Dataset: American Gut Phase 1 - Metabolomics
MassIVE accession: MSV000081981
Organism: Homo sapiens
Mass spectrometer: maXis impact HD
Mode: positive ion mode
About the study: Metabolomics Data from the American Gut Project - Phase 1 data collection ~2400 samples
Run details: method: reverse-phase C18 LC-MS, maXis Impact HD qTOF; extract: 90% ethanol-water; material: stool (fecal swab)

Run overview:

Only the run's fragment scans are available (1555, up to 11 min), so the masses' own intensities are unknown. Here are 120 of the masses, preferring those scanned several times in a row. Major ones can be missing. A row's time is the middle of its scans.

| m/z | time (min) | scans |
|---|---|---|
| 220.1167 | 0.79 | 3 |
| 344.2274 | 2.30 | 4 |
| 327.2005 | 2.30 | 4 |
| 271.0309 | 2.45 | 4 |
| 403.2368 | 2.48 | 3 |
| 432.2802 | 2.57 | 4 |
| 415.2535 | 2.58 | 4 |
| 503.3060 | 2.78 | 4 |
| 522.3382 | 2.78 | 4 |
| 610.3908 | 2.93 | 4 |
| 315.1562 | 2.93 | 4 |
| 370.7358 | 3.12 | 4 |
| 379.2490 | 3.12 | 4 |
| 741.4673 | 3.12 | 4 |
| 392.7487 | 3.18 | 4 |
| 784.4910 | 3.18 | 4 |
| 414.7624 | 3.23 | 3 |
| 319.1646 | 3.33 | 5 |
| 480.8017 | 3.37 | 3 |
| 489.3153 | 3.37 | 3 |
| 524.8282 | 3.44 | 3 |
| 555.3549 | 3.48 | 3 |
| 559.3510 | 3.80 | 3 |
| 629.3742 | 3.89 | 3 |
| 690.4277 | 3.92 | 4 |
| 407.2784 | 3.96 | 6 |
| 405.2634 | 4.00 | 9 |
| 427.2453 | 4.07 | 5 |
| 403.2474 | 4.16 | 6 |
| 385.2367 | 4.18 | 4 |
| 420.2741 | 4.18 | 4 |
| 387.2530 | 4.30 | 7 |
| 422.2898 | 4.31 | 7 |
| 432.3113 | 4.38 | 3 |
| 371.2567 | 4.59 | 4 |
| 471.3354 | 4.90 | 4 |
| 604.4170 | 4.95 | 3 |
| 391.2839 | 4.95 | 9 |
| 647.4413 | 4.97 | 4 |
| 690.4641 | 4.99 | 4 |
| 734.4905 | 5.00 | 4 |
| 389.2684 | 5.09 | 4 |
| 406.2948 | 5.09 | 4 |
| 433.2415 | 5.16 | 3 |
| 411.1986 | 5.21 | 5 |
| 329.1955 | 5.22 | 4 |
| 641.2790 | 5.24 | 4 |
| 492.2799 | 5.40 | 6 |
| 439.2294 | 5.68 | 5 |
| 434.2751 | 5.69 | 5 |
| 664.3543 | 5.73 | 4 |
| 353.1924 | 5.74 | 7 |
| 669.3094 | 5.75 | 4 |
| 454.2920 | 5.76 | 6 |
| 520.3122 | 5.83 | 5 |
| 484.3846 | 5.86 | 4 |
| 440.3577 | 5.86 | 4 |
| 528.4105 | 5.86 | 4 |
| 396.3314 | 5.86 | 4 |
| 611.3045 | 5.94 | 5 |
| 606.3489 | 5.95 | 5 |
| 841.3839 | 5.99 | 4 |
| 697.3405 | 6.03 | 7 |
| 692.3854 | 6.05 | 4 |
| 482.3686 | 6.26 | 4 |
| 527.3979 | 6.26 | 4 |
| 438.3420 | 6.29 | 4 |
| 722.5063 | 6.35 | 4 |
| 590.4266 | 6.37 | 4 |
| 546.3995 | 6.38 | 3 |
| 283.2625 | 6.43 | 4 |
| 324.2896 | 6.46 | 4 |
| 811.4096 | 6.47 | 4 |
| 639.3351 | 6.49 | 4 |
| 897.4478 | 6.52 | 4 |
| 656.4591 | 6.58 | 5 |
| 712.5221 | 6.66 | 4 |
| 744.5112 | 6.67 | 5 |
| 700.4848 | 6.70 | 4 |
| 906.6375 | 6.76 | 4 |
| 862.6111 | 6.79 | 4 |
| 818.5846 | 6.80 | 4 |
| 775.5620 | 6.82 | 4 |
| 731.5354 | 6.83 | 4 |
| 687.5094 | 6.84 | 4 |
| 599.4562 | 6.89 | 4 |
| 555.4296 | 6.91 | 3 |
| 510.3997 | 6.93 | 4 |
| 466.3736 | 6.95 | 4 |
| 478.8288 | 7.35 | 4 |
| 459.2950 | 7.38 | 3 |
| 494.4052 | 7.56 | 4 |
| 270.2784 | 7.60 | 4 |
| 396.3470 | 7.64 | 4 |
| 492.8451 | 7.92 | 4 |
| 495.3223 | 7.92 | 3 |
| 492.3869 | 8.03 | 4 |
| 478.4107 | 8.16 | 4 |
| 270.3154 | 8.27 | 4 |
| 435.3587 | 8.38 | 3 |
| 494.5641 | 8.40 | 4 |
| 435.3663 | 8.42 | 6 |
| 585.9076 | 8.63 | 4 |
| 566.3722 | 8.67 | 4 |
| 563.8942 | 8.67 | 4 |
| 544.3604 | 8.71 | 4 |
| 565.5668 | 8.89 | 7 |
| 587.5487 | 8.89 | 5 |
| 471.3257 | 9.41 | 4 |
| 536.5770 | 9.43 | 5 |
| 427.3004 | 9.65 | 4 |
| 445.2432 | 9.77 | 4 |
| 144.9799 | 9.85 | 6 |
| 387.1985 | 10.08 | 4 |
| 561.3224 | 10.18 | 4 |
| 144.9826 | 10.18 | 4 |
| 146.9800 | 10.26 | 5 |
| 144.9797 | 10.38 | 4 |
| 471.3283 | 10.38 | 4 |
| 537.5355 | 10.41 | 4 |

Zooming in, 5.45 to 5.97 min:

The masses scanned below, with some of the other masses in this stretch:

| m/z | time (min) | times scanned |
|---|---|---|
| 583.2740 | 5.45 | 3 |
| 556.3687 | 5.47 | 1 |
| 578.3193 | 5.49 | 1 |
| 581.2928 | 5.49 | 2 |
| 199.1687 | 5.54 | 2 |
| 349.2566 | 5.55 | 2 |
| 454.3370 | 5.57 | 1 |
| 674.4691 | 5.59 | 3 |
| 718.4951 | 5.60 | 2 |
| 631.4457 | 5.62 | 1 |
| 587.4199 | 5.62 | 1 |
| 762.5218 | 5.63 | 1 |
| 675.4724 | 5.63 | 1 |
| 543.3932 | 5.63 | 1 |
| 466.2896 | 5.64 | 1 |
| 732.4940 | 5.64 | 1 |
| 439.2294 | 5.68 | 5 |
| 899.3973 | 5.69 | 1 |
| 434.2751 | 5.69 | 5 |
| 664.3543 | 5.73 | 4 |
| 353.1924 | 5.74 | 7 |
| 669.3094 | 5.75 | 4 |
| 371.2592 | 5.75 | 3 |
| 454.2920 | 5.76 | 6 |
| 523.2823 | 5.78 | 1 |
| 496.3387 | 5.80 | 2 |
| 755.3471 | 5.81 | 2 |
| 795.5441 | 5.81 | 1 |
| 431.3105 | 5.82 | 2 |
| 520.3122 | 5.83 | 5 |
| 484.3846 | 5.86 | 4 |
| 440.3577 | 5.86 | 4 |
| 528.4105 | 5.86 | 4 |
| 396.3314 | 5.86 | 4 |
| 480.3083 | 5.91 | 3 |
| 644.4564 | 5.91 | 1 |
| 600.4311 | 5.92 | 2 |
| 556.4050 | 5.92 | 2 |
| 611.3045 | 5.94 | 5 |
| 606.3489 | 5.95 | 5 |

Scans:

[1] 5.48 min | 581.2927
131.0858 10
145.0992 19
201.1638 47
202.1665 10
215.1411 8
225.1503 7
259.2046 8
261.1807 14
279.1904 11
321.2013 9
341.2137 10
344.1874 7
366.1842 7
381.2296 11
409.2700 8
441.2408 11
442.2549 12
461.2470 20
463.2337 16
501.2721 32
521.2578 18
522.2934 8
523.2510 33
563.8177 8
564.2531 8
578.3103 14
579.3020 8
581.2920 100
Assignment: Tentative composition C28H46NaO11+. This scan alone may not settle the call.

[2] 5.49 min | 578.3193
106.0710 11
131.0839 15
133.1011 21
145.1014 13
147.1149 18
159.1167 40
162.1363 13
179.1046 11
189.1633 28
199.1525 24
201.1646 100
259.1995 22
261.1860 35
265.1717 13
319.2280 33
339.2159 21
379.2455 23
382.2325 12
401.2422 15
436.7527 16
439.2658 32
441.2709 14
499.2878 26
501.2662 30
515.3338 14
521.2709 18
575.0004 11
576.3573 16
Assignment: Tentative composition C27H48NO12+. This scan alone may not settle the call.
Peak formulas, by exact mass:
133.1011 C10H13+
145.1014 C11H13+
159.1167 C12H15+
189.1633 C14H21+
201.1646 C15H21+
261.1860 C17H25O2+
319.2280 C20H31O3+
339.2159 C19H31O5+
379.2455 C22H35O5+
382.2325 C21H34O6+•
401.2422 C20H35NO7+•
439.2658 C24H39O7+
499.2878 C26H43O9+
501.2662 C25H41O10+

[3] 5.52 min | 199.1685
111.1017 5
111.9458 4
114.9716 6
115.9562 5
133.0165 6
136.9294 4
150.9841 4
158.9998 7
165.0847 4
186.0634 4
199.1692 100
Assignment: Tentative composition C12H23O2+. This scan alone may not settle the call.

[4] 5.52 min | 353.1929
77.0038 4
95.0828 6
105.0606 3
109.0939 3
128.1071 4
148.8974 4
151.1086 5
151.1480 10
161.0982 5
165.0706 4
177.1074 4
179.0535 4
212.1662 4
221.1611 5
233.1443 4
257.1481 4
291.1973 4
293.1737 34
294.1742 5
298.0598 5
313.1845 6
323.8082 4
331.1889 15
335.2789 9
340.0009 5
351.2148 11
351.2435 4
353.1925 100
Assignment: Tentative composition C17H30NaO6+.

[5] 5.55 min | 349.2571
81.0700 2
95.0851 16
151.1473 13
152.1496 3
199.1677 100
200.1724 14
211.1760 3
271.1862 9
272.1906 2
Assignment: Likely 2-[2-[2-(2-hydroxyethoxy)ethoxy]ethoxy]ethyl decanoate, CCCCCCCCCC(=O)OCCOCCOCCOCCO (C18H36O6, [M+H]+). Class: Fatty Acyls.
Peak formulas, by exact mass:
95.0851 C7H11+
151.1473 C11H19+
199.1677 C12H23O2+
Chance of each structure for C18H36O6 [M+H]+:
2-[2-[2-(2-hydroxyethoxy)ethoxy]ethoxy]ethyl decanoate, CCCCCCCCCC(=O)OCCOCCOCCOCCO 0.71
other 0.29

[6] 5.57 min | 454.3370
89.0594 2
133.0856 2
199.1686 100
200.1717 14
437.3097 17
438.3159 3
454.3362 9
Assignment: Likely CCCCCCCCCC(=O)OCCOCCOCCOCCOCCOCCO (C22H44O8, [M+NH4]+). Class: Fatty Acyls.
Peak formulas, by exact mass:
199.1686 C12H23O2+
437.3097 C22H45O8+
454.3362 precursor
Chance of each structure for C22H44O8 [M+NH4]+:
CCCCCCCCCC(=O)OCCOCCOCCOCCOCCOCCO 0.77
other 0.23

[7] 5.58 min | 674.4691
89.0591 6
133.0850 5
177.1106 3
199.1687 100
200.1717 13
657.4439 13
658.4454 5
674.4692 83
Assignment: Likely CCCCCCCCCC(=O)OCCOCCOCCOCCOCCOCCOCCOCCOCCOCCOCCO (C32H64O13, [M+NH4]+). Class: Fatty Acyls.
Peak formulas, by exact mass:
89.0591 C4H9O2+
133.0850 C6H13O3+
199.1687 C12H23O2+
657.4439 C32H65O13+
674.4692 precursor
Chance of each structure for C32H64O13 [M+NH4]+:
CCCCCCCCCC(=O)OCCOCCOCCOCCOCCOCCOCCOCCOCCOCCOCCO 0.76
other 0.24

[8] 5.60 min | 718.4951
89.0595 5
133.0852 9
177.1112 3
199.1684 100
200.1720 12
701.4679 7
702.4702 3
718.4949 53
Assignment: [M+NH4]+ of C34H68O14; best candidate, uncertain: CCCCCCCCCC(=O)OCCOCCOCCOCCOCCOCCOCCOCCOCCOCCOCCOCCO. Class: Fatty Acyls.
Peak formulas, by exact mass:
89.0595 C4H9O2+
133.0852 C6H13O3+
199.1684 C12H23O2+
701.4679 C34H69O14+
718.4949 precursor
Chance of each structure for C34H68O14 [M+NH4]+:
CCCCCCCCCC(=O)OCCOCCOCCOCCOCCOCCOCCOCCOCCOCCOCCOCCO 0.63
other 0.37

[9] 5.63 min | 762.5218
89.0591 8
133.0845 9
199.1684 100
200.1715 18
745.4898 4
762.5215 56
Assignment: Likely CCCCCCCCCC(=O)OCCOCCOCCOCCOCCOCCOCCOCCOCCOCCOCCOCCOCCO (C36H72O15, [M+NH4]+). Class: Fatty Acyls.
Peak formulas, by exact mass:
89.0591 C4H9O2+
199.1684 C12H23O2+
762.5215 precursor
Chance of each structure for C36H72O15 [M+NH4]+:
CCCCCCCCCC(=O)OCCOCCOCCOCCOCCOCCOCCOCCOCCOCCOCCOCCOCCO 0.73
other 0.27

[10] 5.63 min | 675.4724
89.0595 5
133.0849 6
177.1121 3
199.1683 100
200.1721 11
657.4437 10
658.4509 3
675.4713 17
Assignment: [M+NH4]+ of C32H64O13; best candidate, uncertain: CCCCCCCCCC(=O)OCCOCCOCCOCCOCCOCCOCCOCCOCCOCCOCCO. Class: Fatty Acyls. The selected precursor is its M+1 isotope peak.

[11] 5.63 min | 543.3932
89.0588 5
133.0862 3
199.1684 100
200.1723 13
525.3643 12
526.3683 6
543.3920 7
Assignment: [2M+H]+ of C18H25NO; a weak lead is 2-Nonylquinolin-4(1h)-One, CCCCCCCCCc1cc(=O)c2ccccc2[nH]1 or something close to it. This ion alone may not settle the call.
Peak formulas, by exact mass:
199.1684 C12H23O2+
543.3920 precursor

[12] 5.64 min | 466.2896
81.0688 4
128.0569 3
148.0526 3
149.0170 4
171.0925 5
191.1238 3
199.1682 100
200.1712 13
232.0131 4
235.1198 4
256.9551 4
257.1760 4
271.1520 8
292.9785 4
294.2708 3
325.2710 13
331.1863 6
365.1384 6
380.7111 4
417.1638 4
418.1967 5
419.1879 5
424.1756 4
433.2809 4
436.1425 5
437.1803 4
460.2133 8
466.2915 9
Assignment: Tentative composition C22H45NO7P+. This scan alone may not settle the call.
Peak formulas, by exact mass:
199.1682 C12H23O2+
331.1863 C13H32O7P+
466.2915 precursor

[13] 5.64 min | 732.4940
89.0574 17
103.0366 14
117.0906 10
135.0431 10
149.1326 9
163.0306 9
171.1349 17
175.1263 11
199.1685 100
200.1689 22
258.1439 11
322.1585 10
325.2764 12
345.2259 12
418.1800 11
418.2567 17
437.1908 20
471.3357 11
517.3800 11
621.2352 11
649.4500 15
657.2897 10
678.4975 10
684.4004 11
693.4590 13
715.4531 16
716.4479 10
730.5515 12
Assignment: Small ions: 149.1326 C11H17+.

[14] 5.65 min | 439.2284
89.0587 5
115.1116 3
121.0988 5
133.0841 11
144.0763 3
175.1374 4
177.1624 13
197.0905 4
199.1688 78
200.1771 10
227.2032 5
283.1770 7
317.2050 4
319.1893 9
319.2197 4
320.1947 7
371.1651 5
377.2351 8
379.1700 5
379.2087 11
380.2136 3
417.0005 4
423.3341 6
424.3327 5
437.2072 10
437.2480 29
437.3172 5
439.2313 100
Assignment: Likely formula C21H36O8 ([M+Na]+, ion C21H36NaO8+). Class: Carboxylic acids and derivatives.
Peak formulas, by exact mass:
89.0587 C4H9O2+
115.1116 C7H15O+
177.1624 C13H21+
199.1688 C12H23O2+
371.1651 C16H28NaO8+
379.1700 C18H28NaO7+
379.2087 C19H32NaO6+
439.2313 precursor
Chance of each structure for C21H36O8 [M+Na]+:
[(2S,3S,4R)-2,3,4-triacetyloxytridecyl] acetate, CCCCCCCCCC(OC(C)=O)C(OC(C)=O)C(COC(C)=O)OC(C)=O 0.16
[7-acetyloxy-4,4-bis(3-acetyloxypropyl)heptyl] acetate, CC(=O)OCCCC(CCCOC(C)=O)(CCCOC(C)=O)CCCOC(C)=O 0.09
other 0.75

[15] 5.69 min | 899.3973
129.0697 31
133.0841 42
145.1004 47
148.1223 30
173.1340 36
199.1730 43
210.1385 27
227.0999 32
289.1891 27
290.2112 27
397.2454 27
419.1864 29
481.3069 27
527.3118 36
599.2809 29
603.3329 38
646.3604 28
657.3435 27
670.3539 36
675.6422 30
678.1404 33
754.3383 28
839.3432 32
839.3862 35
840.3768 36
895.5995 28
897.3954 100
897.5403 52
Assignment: Small ions: 145.1004 C11H13+, 129.0697 C10H9+.

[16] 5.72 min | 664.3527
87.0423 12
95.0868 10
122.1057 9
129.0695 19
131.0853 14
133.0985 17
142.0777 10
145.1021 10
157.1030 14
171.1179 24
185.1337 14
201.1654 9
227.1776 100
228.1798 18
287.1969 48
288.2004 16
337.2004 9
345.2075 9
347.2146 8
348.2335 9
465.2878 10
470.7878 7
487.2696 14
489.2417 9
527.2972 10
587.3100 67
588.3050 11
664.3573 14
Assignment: Tentative composition C31H54NO14+. This ion alone may not settle the call.
Peak formulas, by exact mass:
129.0695 C10H9+
131.0853 C10H11+
227.1776 C17H23+
337.2004 C19H29O5+
348.2335 C24H30NO+
465.2878 C29H39NO4+•
487.2696 C28H39O7+
664.3573 precursor

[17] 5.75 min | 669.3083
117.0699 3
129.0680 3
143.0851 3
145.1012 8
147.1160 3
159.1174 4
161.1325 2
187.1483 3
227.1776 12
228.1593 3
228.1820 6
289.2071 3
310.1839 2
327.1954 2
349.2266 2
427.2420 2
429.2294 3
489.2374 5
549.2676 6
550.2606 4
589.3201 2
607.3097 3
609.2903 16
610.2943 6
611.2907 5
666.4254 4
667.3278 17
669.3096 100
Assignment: Tentative composition C31H50NaO14+.
Peak formulas, by exact mass:
117.0699 C9H9+
143.0851 C11H11+
145.1012 C11H13+
147.1160 C11H15+
159.1174 C12H15+
161.1325 C12H17+
187.1483 C14H19+
327.1954 C21H27O3+
427.2420 C24H36NaO5+
607.3097 C30H48NaO11+
669.3096 precursor

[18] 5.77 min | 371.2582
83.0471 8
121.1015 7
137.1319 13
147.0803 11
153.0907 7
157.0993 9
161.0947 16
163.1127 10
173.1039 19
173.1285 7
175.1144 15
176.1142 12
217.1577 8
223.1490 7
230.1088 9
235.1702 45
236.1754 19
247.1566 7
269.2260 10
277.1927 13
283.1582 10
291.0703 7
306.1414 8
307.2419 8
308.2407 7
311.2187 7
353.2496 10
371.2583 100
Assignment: Composition C24H35O3+; not identified further.

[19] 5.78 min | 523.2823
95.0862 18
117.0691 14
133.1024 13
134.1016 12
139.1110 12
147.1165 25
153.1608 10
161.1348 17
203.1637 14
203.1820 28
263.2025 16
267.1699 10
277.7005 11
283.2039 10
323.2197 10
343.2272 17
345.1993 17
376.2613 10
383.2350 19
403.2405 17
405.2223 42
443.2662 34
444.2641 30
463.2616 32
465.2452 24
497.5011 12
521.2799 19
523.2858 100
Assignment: Precursor loses C2H4O2 to 463.2616. Small ions: 147.1165 C11H15+, 117.0691 C9H9+, 95.0862 C7H11+.

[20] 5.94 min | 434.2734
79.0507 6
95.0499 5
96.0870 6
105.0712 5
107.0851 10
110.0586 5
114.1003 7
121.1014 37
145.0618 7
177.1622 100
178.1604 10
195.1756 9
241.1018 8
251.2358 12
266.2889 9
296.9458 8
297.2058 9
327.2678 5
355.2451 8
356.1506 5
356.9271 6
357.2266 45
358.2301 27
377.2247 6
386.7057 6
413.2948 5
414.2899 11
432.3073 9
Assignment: This mass peaks at the same time as that of scan 14, and together they fit one molecule, C21H36O8, as [M+Na]+ there and [M+NH4]+ here. The ion is then C21H40NO8+.

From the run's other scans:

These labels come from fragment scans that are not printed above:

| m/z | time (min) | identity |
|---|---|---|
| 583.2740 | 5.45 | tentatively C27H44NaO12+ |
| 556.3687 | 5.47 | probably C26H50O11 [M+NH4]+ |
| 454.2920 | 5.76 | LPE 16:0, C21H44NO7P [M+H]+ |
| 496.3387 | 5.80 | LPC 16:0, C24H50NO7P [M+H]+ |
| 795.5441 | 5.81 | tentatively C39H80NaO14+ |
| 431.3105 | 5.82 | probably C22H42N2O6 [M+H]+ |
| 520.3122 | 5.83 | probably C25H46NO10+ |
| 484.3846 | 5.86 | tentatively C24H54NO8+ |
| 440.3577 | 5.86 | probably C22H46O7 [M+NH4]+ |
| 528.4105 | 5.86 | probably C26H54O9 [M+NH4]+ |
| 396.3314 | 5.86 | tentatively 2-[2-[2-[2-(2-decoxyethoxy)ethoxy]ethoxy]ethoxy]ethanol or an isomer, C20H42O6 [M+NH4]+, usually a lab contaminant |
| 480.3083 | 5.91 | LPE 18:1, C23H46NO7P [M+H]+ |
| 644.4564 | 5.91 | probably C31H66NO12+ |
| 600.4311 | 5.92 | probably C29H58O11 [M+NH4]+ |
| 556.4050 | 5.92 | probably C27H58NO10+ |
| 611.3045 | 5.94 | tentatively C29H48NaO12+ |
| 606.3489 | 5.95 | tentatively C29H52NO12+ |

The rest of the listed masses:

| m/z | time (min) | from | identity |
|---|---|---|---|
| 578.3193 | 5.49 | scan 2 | tentatively C27H48NO12+ |
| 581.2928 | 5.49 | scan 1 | tentatively C28H46NaO11+ |
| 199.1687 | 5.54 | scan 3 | tentatively C12H23O2+ |
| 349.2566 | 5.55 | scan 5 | likely 2-[2-[2-(2-hydroxyethoxy)ethoxy]ethoxy]ethyl decanoate, C18H36O6 [M+H]+, usually a lab contaminant |
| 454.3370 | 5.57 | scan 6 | likely CCCCCCCCCC(=O)OCCOCCOCCOCCOCCOCCO, C22H44O8 [M+NH4]+, usually a lab contaminant |
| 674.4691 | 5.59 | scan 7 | likely CCCCCCCCCC(=O)OCCOCCOCCOCCOCCOCCOCCOCCOCCOCCOCCO, C32H64O13 [M+NH4]+, usually a lab contaminant |
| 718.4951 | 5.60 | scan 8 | tentatively CCCCCCCCCC(=O)OCCOCCOCCOCCOCCOCCOCCOCCOCCOCCOCCOCCO, C34H68O14 [M+NH4]+, usually a lab contaminant |
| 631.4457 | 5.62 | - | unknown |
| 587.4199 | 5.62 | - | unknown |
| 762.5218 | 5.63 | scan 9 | likely CCCCCCCCCC(=O)OCCOCCOCCOCCOCCOCCOCCOCCOCCOCCOCCOCCOCCO, C36H72O15 [M+NH4]+, usually a lab contaminant |
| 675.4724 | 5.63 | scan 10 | perhaps an isotope peak of C32H68NO13+ |
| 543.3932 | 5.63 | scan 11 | tentatively 2-Nonylquinolin-4(1h)-One or an isomer, C18H25NO [2M+H]+ |
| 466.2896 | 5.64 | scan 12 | tentatively C22H45NO7P+ |
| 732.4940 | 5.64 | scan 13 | unknown |
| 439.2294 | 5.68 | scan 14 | probably C21H36O8 [M+Na]+ |
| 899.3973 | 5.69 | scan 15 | unknown |
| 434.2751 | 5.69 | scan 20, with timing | probably [M+NH4]+ of the molecule that gives 439.2294 (C21H36O8) |
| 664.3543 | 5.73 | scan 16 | tentatively C31H54NO14+ |
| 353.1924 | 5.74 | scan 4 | tentatively C17H30NaO6+ |
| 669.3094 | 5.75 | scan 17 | tentatively C31H50NaO14+ |
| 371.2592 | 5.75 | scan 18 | probably C24H35O3+ |
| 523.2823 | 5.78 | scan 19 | unknown |
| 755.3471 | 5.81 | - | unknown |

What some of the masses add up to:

- At 5.68 min, 2 masses probably come from one molecule, C21H36O8: 439.2294 [M+Na]+ and 434.2751 [M+NH4]+.